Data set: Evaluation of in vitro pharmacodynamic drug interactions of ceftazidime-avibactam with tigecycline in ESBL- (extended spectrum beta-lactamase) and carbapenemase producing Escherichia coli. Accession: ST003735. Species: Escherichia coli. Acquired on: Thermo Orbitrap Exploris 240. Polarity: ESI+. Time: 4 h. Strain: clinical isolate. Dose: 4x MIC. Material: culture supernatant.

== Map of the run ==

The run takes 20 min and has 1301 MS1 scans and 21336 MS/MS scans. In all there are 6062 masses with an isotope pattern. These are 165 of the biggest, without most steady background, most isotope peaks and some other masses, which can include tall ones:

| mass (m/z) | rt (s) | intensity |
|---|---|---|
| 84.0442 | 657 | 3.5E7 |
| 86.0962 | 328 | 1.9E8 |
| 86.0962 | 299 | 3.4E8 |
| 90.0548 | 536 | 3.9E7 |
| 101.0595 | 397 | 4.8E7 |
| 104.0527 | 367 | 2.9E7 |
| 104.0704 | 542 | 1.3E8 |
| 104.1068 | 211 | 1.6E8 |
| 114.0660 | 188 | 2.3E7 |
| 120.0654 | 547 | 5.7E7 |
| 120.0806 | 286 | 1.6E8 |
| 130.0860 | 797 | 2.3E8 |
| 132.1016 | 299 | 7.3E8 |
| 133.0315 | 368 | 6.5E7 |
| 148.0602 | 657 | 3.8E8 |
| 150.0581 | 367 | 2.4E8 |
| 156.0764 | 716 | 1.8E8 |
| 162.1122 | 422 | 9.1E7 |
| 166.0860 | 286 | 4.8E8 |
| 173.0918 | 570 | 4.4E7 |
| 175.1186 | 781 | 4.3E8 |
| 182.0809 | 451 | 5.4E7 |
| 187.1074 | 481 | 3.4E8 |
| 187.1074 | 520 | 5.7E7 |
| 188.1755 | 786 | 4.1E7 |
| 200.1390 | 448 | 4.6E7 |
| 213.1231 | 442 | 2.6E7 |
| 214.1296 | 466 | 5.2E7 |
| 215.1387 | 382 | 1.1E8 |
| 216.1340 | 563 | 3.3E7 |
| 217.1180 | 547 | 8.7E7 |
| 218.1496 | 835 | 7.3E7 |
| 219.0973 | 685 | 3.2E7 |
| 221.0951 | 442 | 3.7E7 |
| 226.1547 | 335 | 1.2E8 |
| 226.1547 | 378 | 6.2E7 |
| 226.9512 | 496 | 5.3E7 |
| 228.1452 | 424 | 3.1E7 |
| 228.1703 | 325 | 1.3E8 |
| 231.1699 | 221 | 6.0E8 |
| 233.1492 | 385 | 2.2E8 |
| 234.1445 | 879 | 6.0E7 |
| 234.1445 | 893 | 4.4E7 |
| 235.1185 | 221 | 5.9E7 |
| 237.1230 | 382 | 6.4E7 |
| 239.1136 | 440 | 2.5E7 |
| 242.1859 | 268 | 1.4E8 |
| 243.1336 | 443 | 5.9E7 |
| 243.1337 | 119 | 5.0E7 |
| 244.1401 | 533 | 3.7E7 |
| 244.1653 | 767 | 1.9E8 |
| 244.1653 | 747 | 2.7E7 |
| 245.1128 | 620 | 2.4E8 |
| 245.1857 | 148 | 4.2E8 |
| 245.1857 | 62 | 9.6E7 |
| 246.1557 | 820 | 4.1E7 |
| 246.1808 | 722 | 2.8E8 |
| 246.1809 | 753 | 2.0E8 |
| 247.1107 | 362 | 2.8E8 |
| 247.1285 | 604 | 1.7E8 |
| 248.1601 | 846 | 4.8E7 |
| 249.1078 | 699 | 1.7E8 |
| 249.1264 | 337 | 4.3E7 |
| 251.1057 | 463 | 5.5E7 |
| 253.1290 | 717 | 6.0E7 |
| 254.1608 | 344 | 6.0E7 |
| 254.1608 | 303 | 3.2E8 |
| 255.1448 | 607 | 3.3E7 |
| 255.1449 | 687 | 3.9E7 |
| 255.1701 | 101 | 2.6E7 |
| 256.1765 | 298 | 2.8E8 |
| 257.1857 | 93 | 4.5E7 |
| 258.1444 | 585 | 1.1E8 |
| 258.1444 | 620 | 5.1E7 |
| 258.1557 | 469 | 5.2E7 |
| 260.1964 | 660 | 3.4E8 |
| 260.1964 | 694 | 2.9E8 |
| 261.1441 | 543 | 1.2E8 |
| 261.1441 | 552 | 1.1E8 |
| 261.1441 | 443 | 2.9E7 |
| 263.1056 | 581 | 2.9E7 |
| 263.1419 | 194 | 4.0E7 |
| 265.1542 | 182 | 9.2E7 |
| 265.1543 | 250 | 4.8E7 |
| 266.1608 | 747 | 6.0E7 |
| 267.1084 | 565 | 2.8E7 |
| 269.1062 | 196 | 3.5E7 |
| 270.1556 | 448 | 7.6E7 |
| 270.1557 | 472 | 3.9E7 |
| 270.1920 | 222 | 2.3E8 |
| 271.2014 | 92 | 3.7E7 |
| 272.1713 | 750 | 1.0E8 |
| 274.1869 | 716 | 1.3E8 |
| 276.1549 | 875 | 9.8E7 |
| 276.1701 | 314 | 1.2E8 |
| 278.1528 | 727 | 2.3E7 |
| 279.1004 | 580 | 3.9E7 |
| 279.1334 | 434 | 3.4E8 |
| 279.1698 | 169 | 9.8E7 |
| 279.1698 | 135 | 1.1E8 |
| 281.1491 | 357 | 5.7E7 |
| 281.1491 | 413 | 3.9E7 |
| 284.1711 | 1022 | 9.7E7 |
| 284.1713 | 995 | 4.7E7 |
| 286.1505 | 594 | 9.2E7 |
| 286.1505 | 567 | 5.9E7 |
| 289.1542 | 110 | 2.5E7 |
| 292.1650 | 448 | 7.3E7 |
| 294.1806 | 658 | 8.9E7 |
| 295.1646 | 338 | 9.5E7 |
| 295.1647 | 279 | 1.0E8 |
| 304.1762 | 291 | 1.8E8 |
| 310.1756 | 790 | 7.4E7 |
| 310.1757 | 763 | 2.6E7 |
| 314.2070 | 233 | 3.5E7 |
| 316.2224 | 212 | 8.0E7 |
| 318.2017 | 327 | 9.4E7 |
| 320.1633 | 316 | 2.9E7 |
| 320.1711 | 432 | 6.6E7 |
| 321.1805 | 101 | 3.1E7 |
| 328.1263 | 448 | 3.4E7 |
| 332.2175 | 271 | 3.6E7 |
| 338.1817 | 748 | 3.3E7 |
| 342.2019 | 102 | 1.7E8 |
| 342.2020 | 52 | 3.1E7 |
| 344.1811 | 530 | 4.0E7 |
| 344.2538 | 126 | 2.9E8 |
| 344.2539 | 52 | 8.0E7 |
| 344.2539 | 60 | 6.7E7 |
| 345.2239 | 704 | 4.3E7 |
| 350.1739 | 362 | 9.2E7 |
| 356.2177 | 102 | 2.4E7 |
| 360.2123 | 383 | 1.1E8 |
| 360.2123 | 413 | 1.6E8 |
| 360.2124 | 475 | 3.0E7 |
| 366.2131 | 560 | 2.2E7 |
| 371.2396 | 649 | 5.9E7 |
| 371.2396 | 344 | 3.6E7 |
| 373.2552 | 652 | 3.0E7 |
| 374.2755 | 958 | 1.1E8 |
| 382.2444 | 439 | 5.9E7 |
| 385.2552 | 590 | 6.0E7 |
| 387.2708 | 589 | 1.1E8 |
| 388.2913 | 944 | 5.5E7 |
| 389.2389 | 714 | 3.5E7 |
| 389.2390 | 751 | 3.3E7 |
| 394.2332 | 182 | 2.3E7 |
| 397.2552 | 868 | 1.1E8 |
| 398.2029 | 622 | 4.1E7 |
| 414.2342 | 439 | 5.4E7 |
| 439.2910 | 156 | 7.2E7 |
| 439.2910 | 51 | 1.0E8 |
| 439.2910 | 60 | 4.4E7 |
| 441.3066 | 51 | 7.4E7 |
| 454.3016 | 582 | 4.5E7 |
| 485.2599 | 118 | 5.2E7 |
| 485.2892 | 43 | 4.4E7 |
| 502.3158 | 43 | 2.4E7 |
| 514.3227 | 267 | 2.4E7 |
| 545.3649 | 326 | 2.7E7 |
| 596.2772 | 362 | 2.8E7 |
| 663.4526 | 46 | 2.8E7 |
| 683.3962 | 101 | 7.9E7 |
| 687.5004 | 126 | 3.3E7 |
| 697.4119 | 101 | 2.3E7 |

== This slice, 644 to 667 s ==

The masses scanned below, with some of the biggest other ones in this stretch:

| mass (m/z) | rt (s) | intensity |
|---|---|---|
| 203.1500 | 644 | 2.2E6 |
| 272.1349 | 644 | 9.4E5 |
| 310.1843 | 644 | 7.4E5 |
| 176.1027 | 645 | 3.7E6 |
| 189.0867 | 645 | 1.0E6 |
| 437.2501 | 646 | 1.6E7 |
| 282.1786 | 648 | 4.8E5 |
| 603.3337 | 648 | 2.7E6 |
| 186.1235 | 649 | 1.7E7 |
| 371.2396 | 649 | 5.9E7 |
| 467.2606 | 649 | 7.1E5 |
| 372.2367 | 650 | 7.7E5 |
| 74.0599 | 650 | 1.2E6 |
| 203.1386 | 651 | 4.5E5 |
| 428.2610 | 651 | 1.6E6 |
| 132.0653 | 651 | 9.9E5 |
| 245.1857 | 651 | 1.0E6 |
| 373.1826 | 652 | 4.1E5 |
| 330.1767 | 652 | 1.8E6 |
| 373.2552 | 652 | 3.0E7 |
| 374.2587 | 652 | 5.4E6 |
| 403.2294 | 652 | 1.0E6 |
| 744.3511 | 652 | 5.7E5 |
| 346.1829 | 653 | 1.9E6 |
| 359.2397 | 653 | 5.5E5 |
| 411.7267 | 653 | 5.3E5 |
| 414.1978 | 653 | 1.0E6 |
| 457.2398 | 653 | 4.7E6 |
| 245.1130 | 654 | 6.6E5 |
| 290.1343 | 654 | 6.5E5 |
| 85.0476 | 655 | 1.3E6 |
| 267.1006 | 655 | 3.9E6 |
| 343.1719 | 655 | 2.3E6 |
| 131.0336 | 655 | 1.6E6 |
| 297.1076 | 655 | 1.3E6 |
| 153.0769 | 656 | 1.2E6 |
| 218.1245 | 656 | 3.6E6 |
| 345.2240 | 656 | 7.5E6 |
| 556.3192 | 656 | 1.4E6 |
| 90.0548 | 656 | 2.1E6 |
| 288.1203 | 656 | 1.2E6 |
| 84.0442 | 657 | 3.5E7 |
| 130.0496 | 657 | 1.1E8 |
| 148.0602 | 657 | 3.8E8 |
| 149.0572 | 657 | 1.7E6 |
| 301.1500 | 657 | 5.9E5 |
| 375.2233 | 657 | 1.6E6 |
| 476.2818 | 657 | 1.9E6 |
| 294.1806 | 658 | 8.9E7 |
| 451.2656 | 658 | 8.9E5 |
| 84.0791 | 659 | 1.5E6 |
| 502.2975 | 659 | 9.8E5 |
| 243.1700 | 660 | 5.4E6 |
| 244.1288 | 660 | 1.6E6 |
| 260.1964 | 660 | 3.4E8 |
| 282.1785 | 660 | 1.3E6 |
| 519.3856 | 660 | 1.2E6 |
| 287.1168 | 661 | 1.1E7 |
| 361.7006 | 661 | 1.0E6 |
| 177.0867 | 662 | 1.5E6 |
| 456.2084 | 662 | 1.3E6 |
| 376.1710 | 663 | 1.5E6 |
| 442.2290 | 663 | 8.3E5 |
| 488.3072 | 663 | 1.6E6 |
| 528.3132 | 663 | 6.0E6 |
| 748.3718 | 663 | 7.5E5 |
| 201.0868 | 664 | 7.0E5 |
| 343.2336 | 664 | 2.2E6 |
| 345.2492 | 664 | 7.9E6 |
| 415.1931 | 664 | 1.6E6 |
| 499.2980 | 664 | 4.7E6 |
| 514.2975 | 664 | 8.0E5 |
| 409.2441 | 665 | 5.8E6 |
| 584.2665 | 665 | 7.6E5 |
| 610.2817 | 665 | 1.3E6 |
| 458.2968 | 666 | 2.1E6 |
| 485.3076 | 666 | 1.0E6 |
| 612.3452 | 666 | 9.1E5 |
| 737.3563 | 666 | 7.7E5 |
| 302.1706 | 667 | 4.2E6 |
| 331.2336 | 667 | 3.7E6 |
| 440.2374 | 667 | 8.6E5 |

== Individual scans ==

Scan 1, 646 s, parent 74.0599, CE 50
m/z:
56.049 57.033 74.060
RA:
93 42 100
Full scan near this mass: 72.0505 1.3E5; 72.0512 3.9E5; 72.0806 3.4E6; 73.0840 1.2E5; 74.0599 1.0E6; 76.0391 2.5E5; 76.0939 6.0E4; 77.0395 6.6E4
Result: Likely formula C3H7NO ([M+H]+, ion C3H8NO+).
Chance of each structure for C3H7NO [M+H]+:
2-aminoprop-2-en-1-ol, C=C(N)CO: 0.28
Propanamide, CCC(N)=O: 0.13
Aminoacetone, CC(=O)CN: 0.08
N-Methylacetamide, CNC(C)=O: 0.08
something else: 0.43
Peak formulas, by exact mass:
56.049 C3H6N+ (H2O lost)
57.033 C3H5O+ (NH3 lost)
74.060 precursor

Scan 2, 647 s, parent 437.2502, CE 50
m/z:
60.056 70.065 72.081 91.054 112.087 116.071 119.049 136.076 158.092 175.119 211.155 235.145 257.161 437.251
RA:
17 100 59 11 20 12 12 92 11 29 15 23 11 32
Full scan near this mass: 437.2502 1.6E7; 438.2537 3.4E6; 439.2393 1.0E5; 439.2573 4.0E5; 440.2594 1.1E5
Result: [M+H]+ of C20H32N6O5; a weak lead is Tyr-Val-Arg, CC(C)C(NC(=O)C(N)Cc1ccc(O)cc1)C(=O)NC(CCCN=C(N)N)C(=O)O or something close to it. Likely class: Polypeptides.
Chance of each structure for C20H32N6O5 [M+H]+:
Tyr-Val-Arg, CC(C)C(NC(=O)C(N)Cc1ccc(O)cc1)C(=O)NC(CCCN=C(N)N)C(=O)O: 0.24
something else: 0.76
Peak formulas, by exact mass:
70.065 C4H8N+
72.081 C4H10N+
91.054 C7H7+
112.087 C5H10N3+
116.071 C5H10NO2+
119.049 C8H7O+
136.076 C8H10NO+
158.092 C6H12N3O2+
175.119 C6H15N4O2+
211.155 C10H19N4O+
235.145 C13H19N2O2+
257.161 C11H21N4O3+ (C9H12N2O2 lost)
437.251 precursor

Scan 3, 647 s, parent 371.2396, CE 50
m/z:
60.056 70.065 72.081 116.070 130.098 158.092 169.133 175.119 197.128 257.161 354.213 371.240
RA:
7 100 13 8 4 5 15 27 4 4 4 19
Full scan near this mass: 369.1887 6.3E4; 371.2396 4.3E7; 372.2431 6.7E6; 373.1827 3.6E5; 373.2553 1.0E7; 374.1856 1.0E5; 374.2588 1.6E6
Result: [M+H]+ of C16H30N6O4; a weak lead is prolylvalylarginine, CC(C)C(NC(=O)C1CCCN1)C(=O)NC(CCCN=C(N)N)C(=O)O or something close to it.
Peak formulas, by exact mass:
70.065 C4H8N+
72.081 C4H10N+
116.070 C5H10NO2+
130.098 C5H12N3O+
158.092 C6H12N3O2+
169.133 C9H17N2O+
175.119 C6H15N4O2+ (C10H16N2O2 lost)
197.128 C10H17N2O2+ (C6H14N4O2 lost)
371.240 precursor

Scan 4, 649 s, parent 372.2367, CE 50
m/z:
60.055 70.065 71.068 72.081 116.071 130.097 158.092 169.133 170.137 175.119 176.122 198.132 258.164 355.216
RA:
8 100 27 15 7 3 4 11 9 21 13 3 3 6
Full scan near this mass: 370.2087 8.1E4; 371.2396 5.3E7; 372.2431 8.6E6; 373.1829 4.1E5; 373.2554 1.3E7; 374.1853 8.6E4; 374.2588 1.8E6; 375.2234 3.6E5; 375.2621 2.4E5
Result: Small ions: 169.133 C9H17N2O+, 116.071 C5H10NO2+, 72.081 C4H10N+, 70.065 C4H8N+. The spectrum may be mixed.

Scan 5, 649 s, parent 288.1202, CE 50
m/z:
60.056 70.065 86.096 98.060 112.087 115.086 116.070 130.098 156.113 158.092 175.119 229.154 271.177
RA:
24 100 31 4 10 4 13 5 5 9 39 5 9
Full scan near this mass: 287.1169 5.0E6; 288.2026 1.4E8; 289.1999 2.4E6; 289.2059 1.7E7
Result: [M+H]+ of C11H18N4O3S; a weak lead is methionylhistidine, CSCCC(N)C(=O)NC(Cc1cnc[nH]1)C(=O)O or something close to it. The selected precursor is its M+1 isotope peak. The spectrum may be mixed.

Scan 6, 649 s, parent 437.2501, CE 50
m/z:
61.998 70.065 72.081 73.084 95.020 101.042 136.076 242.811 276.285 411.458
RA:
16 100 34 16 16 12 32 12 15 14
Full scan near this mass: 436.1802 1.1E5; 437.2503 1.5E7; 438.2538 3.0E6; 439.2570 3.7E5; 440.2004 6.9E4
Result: [M+H]+ of C20H32N6O5; a weak lead is Tyr-Val-Arg, CC(C)C(NC(=O)C(N)Cc1ccc(O)cc1)C(=O)NC(CCCN=C(N)N)C(=O)O or something close to it. Likely class: Polypeptides. This scan alone may not settle the call.
Chance of each structure for C20H32N6O5 [M+H]+:
Tyr-Val-Arg, CC(C)C(NC(=O)C(N)Cc1ccc(O)cc1)C(=O)NC(CCCN=C(N)N)C(=O)O: 0.22
something else: 0.78
Peak formulas, by exact mass:
70.065 C4H8N+
72.081 C4H10N+
136.076 C8H10NO+

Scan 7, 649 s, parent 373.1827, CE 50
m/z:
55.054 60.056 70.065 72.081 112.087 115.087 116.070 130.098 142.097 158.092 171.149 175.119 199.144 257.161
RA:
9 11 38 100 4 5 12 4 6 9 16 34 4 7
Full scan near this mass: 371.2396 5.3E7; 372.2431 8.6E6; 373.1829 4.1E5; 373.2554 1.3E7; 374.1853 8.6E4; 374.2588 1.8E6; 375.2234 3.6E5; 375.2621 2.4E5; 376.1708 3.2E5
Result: Formula candidates: C14H25N6O6+ 0.57. The first would be C14H24N6O6 as [M+H]+. Under C14H25N6O6+: assigned ions: 257.161 C11H21N4O3+, 199.144 C10H19N2O2+, 175.119 C6H15N4O2+, 171.149 C9H19N2O+, 158.092 C6H12N3O2+, 142.097 C6H12N3O+, 116.070 C5H10NO2+, 115.087 C5H11N2O+, 72.081 C4H10N+, 70.065 C4H8N+, 55.054 C4H7+. The spectrum may be mixed.

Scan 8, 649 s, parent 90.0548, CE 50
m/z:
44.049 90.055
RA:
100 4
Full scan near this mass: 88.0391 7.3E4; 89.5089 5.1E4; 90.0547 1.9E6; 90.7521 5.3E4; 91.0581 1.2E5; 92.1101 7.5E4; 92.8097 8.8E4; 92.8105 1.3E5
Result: Likely formula C3H7NO2 ([M+H]+, ion C3H8NO2+).
Chance of each structure for C3H7NO2 [M+H]+:
Alanine, CC(N)C(=O)O: 0.34
beta-Alanine, NCCC(=O)O: 0.04
Sarcosine, CNCC(=O)O: 0.04
something else: 0.58
Peak formulas, by exact mass:
44.049 C2H6N+ (CH2O2 lost)
90.055 precursor

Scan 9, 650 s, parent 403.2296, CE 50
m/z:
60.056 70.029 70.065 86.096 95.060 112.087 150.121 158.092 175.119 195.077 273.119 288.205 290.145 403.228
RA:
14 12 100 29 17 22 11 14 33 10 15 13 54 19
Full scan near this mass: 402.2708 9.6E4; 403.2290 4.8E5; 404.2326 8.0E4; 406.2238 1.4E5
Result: [M+H]+ of C16H30N6O6; a weak lead is leucylaspartylarginine, CC(C)CC(N)C(=O)NC(CC(=O)O)C(=O)NC(CCCN=C(N)N)C(=O)O or something close to it. Likely class: Polypeptides.
Peak formulas, by exact mass:
70.029 C3H4NO+
70.065 C4H8N+
86.096 C5H12N+
95.060 C5H7N2+
112.087 C5H10N3+
158.092 C6H12N3O2+
175.119 C6H15N4O2+
273.119 C10H17N4O5+ (C6H14N2O lost)
290.145 C10H20N5O5+ (C6H11NO lost)
403.228 precursor

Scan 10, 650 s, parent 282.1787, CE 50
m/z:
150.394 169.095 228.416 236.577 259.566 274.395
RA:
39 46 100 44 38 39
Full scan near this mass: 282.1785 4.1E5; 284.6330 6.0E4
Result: Ion formula C12H25N3NaO3+; adduct and structure open. This scan alone may not settle the call. Much of the strong signal is not assigned to this ion.

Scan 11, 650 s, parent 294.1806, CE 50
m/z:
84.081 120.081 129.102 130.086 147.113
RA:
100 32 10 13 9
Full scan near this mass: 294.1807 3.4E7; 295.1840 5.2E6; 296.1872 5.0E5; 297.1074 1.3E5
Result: Likely phenylalanyllysine, NCCCCC(NC(=O)C(N)Cc1ccccc1)C(=O)O or a close isomer (C15H23N3O3, [M+H]+).
Peak formulas, by exact mass:
84.081 C5H10N+
120.081 C8H10N+ (C7H14N2O3 lost)
129.102 C6H13N2O+ (C9H11NO2 lost)
130.086 C6H12NO2+ (C9H12N2O lost)
147.113 C6H15N2O2+ (C9H9NO lost)

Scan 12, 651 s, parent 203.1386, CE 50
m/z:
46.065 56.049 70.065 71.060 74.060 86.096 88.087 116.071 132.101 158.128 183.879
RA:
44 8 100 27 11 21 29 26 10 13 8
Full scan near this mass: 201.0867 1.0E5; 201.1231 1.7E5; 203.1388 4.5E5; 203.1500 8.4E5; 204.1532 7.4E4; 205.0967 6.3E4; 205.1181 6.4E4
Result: Likely formula C9H18N2O3 ([M+H]+, ion C9H19N2O3+). Likely class: Carboxylic acids and derivatives. The spectrum may be mixed.
Peak formulas, by exact mass:
46.065 C2H8N+ (C7H11NO3 lost)
56.049 C3H6N+ (C6H13NO3 lost)
70.065 C4H8N+ (C5H11NO3 lost)
71.060 C3H7N2+ (C6H12O3 lost)
74.060 C3H8NO+ (C6H11NO2 lost)
86.096 C5H12N+ (C4H7NO3 lost)
116.071 C5H10NO2+ (C4H9NO lost)
132.101 C6H14NO2+ (C3H5NO lost)

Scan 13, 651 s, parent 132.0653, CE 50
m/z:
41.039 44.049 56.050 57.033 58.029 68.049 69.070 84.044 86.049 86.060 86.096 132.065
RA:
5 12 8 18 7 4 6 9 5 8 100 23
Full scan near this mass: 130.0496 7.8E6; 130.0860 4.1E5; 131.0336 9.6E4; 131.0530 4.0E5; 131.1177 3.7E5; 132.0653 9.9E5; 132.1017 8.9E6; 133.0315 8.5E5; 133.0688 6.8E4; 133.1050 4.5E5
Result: Ion formula C5H10NO3+; adduct and structure open. Much of the strong signal is not assigned to this ion. The spectrum may be mixed.

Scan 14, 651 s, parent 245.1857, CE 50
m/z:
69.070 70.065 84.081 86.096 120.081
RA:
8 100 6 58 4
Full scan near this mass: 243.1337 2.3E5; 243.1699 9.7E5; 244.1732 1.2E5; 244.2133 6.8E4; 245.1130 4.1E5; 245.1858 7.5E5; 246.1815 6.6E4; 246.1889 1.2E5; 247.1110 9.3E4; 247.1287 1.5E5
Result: [M+H]+ of C12H24N2O3; a weak lead is H-Leu-Ile-OH, CCC(C)C(NC(=O)C(N)CC(C)C)C(=O)O or something close to it.
Peak formulas, by exact mass:
69.070 C5H9+ (C7H16N2O3 lost)
70.065 C4H8N+ (C8H17NO3 lost)
84.081 C5H10N+ (C7H15NO3 lost)
86.096 C5H12N+ (C7H13NO3 lost)
120.081 C8H10N+

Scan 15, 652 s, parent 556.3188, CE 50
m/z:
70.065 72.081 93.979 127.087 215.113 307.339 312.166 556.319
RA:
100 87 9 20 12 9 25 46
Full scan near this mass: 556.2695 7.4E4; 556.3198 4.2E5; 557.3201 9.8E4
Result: Likely formula C23H41N9O7 ([M+H]+, ion C23H42N9O7+).
Peak formulas, by exact mass:
70.065 C4H8N+
72.081 C4H10N+
127.087 C6H11N2O+
312.166 C13H22N5O4+
556.319 precursor

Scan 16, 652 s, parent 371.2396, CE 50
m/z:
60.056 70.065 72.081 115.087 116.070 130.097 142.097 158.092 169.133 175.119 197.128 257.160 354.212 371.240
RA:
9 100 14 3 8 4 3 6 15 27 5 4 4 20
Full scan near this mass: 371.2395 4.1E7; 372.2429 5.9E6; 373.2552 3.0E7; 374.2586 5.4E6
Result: [M+H]+ of C16H30N6O4; a weak lead is prolylvalylarginine, CC(C)C(NC(=O)C1CCCN1)C(=O)NC(CCCN=C(N)N)C(=O)O or something close to it.
Peak formulas, by exact mass:
70.065 C4H8N+
72.081 C4H10N+
116.070 C5H10NO2+
158.092 C6H12N3O2+
169.133 C9H17N2O+
175.119 C6H15N4O2+ (C10H16N2O2 lost)
197.128 C10H17N2O2+ (C6H14N4O2 lost)
354.212 C16H28N5O4+ (NH3 lost)
371.240 precursor

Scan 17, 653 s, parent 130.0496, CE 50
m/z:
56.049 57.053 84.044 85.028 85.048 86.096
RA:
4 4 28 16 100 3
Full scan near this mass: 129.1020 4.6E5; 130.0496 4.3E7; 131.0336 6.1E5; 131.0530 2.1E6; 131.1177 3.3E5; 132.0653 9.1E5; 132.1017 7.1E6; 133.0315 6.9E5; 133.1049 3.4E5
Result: Ion formula C5H8NO3+; adduct and structure open. May be an in-source fragment. Much of the strong signal is not assigned to this ion.

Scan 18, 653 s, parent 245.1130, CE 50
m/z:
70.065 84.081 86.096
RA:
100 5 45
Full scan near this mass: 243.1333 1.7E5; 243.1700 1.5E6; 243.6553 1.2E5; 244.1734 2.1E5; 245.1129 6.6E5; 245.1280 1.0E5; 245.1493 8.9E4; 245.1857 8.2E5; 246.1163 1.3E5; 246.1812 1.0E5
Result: Tentative composition C10H17N2O5+. The spectrum may be mixed.
Chance of each structure for C10H16N2O5 [M+H]+:
Prolylglutamic acid, O=C(O)CCC(NC(=O)C1CCCN1)C(=O)O: 0.13
Glu-Pro, NC(CCC(=O)O)C(=O)N1CCCC1C(=O)O: 0.03
something else: 0.84
Peak formulas, by exact mass:
70.065 C4H8N+ (C6H9NO5 lost)
84.081 C5H10N+ (C5H7NO5 lost)
86.096 C5H12N+ (C5H5NO5 lost)

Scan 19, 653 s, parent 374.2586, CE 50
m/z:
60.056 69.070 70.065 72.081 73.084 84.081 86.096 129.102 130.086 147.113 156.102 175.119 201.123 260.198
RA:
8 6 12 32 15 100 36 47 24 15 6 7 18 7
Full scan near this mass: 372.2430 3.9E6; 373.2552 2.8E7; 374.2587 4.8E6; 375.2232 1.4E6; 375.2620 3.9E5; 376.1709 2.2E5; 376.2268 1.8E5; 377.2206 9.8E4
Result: Tentative composition C16H33N6O4+. The selected precursor is its M+1 isotope peak.

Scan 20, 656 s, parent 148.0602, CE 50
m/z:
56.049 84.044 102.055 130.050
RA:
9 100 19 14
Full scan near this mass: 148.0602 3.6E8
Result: glutamic acid, C5H9NO4, [M+H]+, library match (level 2). SMILES NC(CCC(=O)O)C(=O)O.
Peak formulas, by exact mass:
56.049 C3H6N+ (C2H4O4 lost)
84.044 C4H6NO+ (CH2O2 + H2O lost)
102.055 C4H8NO2+ (CH2O2 lost)
130.050 C5H8NO3+ (H2O lost)

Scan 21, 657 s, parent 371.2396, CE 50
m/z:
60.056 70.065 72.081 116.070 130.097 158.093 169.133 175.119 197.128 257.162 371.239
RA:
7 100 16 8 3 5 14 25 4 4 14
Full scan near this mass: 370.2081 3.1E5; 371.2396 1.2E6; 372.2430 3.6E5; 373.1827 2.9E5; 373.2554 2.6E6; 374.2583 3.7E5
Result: [M+H]+ of C16H30N6O4; a weak lead is prolylvalylarginine, CC(C)C(NC(=O)C1CCCN1)C(=O)NC(CCCN=C(N)N)C(=O)O or something close to it. Likely class: Polypeptides.
Peak formulas, by exact mass:
70.065 C4H8N+
72.081 C4H10N+
116.070 C5H10NO2+
158.093 C6H12N3O2+
169.133 C9H17N2O+
175.119 C6H15N4O2+ (C10H16N2O2 lost)
197.128 C10H17N2O2+ (C6H14N4O2 lost)
371.239 precursor

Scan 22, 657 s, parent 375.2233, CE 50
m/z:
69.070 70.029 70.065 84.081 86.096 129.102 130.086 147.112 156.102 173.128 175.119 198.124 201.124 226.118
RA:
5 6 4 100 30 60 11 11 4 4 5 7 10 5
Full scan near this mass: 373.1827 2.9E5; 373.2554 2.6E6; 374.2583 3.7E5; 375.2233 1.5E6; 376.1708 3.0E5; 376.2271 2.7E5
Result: Likely formula C16H30N4O6 ([M+H]+, ion C16H31N4O6+).
Chance of each structure for C16H30N4O6 [M+H]+:
isoleucylaspartyllysine, CCC(C)C(N)C(=O)NC(CC(=O)O)C(=O)NC(CCCCN)C(=O)O: 0.24
leucylaspartyllysine, CC(C)CC(N)C(=O)NC(CC(=O)O)C(=O)NC(CCCCN)C(=O)O: 0.07
something else: 0.69
Peak formulas, by exact mass:
69.070 C5H9+
70.029 C3H4NO+
70.065 C4H8N+
84.081 C5H10N+
86.096 C5H12N+
129.102 C6H13N2O+
130.086 C6H12NO2+
147.112 C6H15N2O2+
156.102 C8H14NO2+
175.119 C6H15N4O2+
198.124 C9H16N3O2+ (C7H15NO4 lost)
201.124 C9H17N2O3+ (C7H14N2O3 lost)
226.118 C10H16N3O3+ (C6H15NO3 lost)

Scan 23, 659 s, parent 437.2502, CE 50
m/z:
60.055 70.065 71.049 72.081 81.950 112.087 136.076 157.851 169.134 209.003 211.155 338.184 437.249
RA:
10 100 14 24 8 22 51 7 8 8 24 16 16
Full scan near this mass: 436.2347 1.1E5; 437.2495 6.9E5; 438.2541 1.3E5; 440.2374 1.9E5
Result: Likely formula C20H32N6O5 ([M+H]+, ion C20H33N6O5+).
Chance of each structure for C20H32N6O5 [M+H]+:
Arg-Val-Tyr, CC(C)C(NC(=O)C(N)CCCN=C(N)N)C(=O)NC(Cc1ccc(O)cc1)C(=O)O: 0.17
something else: 0.83
Peak formulas, by exact mass:
70.065 C4H8N+
71.049 C4H7O+
72.081 C4H10N+
112.087 C5H10N3+
136.076 C8H10NO+
169.134 C9H17N2O+
211.155 C10H19N4O+
437.249 precursor

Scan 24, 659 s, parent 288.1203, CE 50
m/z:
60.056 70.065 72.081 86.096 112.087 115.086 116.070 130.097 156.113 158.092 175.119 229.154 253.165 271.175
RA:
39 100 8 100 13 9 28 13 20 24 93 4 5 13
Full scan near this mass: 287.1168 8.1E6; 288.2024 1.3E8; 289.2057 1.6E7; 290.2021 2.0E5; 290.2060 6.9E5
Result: Likely formula C11H18N4O3S ([M+H]+, ion C11H19N4O3S+). The selected precursor is its M+1 isotope peak. The spectrum may be mixed.

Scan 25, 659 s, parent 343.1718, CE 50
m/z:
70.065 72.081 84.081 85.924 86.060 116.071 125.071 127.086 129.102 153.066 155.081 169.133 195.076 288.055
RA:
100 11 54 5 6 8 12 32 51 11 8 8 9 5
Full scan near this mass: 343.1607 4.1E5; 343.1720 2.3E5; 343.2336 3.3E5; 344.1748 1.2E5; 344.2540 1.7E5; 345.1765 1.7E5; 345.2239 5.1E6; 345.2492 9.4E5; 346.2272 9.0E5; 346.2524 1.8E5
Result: Small ions: 129.102 C6H13N2O+, 127.086 C6H11N2O+, 125.071 C6H9N2O+, 116.071 C5H10NO2+, 86.060 C4H8NO+, 84.081 C5H10N+, 72.081 C4H10N+, 70.065 C4H8N+. The spectrum may be mixed.

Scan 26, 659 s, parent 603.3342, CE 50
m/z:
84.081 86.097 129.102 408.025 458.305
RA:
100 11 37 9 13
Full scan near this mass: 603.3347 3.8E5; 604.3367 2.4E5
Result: Likely formula C26H46N6O10 ([M+H]+, ion C26H47N6O10+). This scan alone may not settle the call.
Peak formulas, by exact mass:
84.081 C5H10N+
86.097 C5H12N+
129.102 C6H13N2O+

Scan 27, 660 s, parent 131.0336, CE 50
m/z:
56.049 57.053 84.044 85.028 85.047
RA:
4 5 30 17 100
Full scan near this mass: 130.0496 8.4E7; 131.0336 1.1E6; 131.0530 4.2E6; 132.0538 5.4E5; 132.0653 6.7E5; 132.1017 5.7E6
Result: Likely formula C5H6O4 ([M+H]+, ion C5H7O4+). Much of the strong signal is not assigned to this ion. The spectrum may be mixed.

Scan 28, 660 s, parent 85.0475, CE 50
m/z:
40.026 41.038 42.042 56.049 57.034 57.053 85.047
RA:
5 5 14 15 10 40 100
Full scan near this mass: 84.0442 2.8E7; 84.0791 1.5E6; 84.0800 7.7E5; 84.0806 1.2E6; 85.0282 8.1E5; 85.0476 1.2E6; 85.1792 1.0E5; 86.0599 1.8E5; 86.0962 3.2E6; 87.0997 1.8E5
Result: Ion formula C4H6NO+; adduct and structure open. The selected precursor is its M+1 isotope peak.

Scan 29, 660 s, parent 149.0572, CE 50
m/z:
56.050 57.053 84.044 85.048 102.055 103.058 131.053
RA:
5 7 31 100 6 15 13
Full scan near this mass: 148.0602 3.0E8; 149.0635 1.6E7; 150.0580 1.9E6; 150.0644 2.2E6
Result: Small ions: 102.055 C4H8NO2+, 84.044 C4H6NO+, 56.050 C3H6N+. The spectrum may be mixed.

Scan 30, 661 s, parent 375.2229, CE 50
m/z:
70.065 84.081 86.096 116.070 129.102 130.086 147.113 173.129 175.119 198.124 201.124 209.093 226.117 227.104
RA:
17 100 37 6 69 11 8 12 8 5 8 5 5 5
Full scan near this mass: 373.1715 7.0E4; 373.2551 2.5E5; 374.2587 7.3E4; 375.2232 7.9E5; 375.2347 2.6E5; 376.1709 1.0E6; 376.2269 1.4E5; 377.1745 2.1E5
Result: Likely formula C16H30N4O6 ([M+H]+, ion C16H31N4O6+).
Chance of each structure for C16H30N4O6 [M+H]+:
isoleucylaspartyllysine, CCC(C)C(N)C(=O)NC(CC(=O)O)C(=O)NC(CCCCN)C(=O)O: 0.24
leucylaspartyllysine, CC(C)CC(N)C(=O)NC(CC(=O)O)C(=O)NC(CCCCN)C(=O)O: 0.07
something else: 0.69
Peak formulas, by exact mass:
70.065 C4H8N+
84.081 C5H10N+
86.096 C5H12N+
116.070 C5H10NO2+
129.102 C6H13N2O+
130.086 C6H12NO2+
147.113 C6H15N2O2+
173.129 C8H17N2O2+
175.119 C6H15N4O2+
198.124 C9H16N3O2+ (C7H15NO4 lost)
201.124 C9H17N2O3+ (C7H14N2O3 lost)

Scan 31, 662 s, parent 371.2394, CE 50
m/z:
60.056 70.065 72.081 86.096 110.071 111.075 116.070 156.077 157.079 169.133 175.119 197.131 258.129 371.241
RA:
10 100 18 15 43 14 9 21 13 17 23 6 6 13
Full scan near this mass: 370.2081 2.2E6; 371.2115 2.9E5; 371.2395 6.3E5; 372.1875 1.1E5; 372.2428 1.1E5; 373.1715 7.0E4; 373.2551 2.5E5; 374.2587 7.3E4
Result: [M+H]+ of C16H30N6O4; a weak lead is prolylvalylarginine, CC(C)C(NC(=O)C1CCCN1)C(=O)NC(CCCN=C(N)N)C(=O)O or something close to it.
Peak formulas, by exact mass:
70.065 C4H8N+
72.081 C4H10N+
86.096 C5H12N+
110.071 C5H8N3+
116.070 C5H10NO2+
156.077 C6H10N3O2+
169.133 C9H17N2O+
175.119 C6H15N4O2+ (C10H16N2O2 lost)
371.241 precursor

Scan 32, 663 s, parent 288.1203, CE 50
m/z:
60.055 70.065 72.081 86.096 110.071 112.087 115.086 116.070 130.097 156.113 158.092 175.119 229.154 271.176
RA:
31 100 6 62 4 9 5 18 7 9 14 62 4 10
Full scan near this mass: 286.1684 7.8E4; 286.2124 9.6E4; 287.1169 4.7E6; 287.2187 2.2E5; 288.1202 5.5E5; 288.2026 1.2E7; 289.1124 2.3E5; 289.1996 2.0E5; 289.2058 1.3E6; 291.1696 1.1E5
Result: [M+H]+ of C11H18N4O3S; a weak lead is methionylhistidine, CSCCC(N)C(=O)NC(Cc1cnc[nH]1)C(=O)O or something close to it. The selected precursor is its M+1 isotope peak. The spectrum may be mixed.

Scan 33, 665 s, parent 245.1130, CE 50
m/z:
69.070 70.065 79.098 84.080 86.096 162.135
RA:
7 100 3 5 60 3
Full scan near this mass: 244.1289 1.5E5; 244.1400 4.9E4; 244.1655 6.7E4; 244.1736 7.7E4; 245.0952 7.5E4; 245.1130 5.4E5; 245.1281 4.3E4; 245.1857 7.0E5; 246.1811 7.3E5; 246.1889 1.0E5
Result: Tentative composition C10H17N2O5+. The spectrum may be mixed.
Chance of each structure for C10H16N2O5 [M+H]+:
Prolylglutamic acid, O=C(O)CCC(NC(=O)C1CCCN1)C(=O)O: 0.13
Glu-Pro, NC(CCC(=O)O)C(=O)N1CCCC1C(=O)O: 0.03
something else: 0.84
Peak formulas, by exact mass:
69.070 C5H9+ (C5H8N2O5 lost)
70.065 C4H8N+ (C6H9NO5 lost)
84.080 C5H10N+ (C5H7NO5 lost)
86.096 C5H12N+ (C5H5NO5 lost)

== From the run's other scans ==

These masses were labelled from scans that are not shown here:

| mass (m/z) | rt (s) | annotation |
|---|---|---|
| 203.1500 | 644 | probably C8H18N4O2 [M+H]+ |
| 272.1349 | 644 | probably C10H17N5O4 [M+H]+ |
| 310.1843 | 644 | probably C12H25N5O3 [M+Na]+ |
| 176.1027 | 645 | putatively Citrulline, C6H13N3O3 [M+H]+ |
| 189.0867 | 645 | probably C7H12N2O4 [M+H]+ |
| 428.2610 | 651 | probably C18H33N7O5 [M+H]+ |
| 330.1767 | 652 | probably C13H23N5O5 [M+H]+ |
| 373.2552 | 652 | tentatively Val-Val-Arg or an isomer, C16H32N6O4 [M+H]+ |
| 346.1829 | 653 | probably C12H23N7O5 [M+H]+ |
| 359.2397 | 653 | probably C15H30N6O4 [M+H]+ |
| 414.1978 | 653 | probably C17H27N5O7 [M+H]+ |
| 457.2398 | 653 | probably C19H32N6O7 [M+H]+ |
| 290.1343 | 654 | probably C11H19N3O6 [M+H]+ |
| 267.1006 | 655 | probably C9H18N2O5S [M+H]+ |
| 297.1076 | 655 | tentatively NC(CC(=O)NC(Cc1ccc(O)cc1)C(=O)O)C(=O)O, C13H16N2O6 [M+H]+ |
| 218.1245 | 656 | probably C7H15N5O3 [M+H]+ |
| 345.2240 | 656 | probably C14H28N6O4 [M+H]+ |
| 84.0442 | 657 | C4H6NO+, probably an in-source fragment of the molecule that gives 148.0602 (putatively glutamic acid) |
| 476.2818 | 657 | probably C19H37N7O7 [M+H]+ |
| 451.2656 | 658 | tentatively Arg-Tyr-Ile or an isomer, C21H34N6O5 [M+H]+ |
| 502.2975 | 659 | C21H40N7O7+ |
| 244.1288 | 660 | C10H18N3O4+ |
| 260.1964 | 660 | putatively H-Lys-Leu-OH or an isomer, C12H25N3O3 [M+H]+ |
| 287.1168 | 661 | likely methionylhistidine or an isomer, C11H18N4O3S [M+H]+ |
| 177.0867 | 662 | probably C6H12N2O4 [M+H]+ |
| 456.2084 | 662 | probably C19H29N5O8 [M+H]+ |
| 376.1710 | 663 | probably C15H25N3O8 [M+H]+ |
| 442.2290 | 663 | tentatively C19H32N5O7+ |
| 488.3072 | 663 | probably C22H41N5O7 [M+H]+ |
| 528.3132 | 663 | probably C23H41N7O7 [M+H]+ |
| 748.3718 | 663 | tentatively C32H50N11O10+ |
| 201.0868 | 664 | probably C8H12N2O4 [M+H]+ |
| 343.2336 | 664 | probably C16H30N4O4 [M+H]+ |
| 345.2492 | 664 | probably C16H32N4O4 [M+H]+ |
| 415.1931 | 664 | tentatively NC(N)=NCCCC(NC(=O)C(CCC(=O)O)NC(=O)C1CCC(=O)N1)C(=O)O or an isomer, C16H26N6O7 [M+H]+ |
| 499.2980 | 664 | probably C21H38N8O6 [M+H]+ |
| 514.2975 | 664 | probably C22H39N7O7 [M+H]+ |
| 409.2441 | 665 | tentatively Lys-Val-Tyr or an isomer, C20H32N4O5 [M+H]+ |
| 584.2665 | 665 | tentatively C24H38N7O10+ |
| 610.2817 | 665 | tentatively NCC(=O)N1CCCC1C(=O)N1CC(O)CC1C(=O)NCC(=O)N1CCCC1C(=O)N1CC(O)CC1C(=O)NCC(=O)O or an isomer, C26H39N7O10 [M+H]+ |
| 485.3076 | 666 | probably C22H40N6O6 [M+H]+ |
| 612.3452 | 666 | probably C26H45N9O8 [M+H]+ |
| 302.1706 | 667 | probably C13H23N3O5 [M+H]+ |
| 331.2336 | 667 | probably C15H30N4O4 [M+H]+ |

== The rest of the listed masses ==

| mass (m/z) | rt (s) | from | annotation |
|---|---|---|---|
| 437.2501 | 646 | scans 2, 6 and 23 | tentatively Tyr-Val-Arg or an isomer, C20H32N6O5 [M+H]+ |
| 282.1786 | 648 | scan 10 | probably C12H25N3NaO3+ (the spectrum may be mixed) |
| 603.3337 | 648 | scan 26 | probably C26H46N6O10 [M+H]+ |
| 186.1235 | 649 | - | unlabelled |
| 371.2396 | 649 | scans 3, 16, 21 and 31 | tentatively prolylvalylarginine or an isomer, C16H30N6O4 [M+H]+ |
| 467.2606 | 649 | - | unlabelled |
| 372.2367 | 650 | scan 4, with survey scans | probably an isotope peak of 371.2396 |
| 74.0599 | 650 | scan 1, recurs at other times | probably C3H7NO [M+H]+ (perhaps background, or a peak's tail) |
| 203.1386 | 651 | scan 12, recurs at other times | probably C9H18N2O3 [M+H]+ (the spectrum may be mixed) (perhaps background, or a peak's tail) |
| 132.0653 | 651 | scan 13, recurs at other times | probably C5H10NO3+ (the spectrum may be mixed) (perhaps background, or a peak's tail) |
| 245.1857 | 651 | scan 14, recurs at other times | tentatively H-Leu-Ile-OH or an isomer, C12H24N2O3 [M+H]+ (perhaps background, or a peak's tail) |
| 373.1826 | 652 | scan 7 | unlabelled |
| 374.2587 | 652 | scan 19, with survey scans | probably an isotope peak of 373.2552 |
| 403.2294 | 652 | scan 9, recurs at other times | tentatively leucylaspartylarginine or an isomer, C16H30N6O6 [M+H]+ (perhaps background, or a peak's tail) |
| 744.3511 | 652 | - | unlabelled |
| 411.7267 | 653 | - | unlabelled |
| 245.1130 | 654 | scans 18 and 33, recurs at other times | tentatively C10H17N2O5+ (the spectrum may be mixed) (perhaps background, or a peak's tail) |
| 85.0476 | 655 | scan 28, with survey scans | probably an isotope peak of 84.0442 |
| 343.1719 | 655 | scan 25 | unlabelled |
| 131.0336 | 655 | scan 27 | probably C5H6O4 [M+H]+ (the spectrum may be mixed) |
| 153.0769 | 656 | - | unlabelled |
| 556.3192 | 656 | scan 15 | probably C23H41N9O7 [M+H]+ |
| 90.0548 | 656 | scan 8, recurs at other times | probably C3H7NO2 [M+H]+ (perhaps background, or a peak's tail) |
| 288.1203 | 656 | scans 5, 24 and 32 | perhaps an isotope peak of C11H19N4O3S+ |
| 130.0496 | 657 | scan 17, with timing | probably [M+H-H2O]+ of the molecule that gives 148.0602 (putatively glutamic acid) |
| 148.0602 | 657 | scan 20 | putatively glutamic acid, C5H9NO4 [M+H]+ |
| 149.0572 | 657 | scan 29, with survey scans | probably an isotope peak of 148.0602 |
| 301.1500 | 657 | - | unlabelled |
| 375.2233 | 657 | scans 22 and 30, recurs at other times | probably C16H30N4O6 [M+H]+ (perhaps background, or a peak's tail) |
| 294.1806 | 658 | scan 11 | likely phenylalanyllysine or an isomer, C15H23N3O3 [M+H]+ |
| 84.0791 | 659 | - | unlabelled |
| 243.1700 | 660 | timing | probably [M+H-NH3]+ of the molecule that gives 260.1964 (putatively H-Lys-Leu-OH or an isomer) |
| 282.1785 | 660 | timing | probably [M+Na]+ of the molecule that gives 260.1964 (putatively H-Lys-Leu-OH or an isomer) |
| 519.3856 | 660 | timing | probably [2M+H]+ of the molecule that gives 260.1964 (putatively H-Lys-Leu-OH or an isomer) |
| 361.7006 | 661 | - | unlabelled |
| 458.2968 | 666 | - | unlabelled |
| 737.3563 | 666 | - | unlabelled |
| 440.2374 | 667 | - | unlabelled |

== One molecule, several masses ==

- At 657 s, 3 masses probably come from one molecule, putatively glutamic acid (C5H9NO4): 148.0602 [M+H]+, 130.0496 [M+H-H2O]+ and 84.0442 fragment.
- At 660 s, 4 masses probably come from one molecule, putatively H-Lys-Leu-OH or an isomer (C12H25N3O3): 260.1964 [M+H]+, 282.1785 [M+Na]+, 519.3856 [2M+H]+ and 243.1700 [M+H-NH3]+.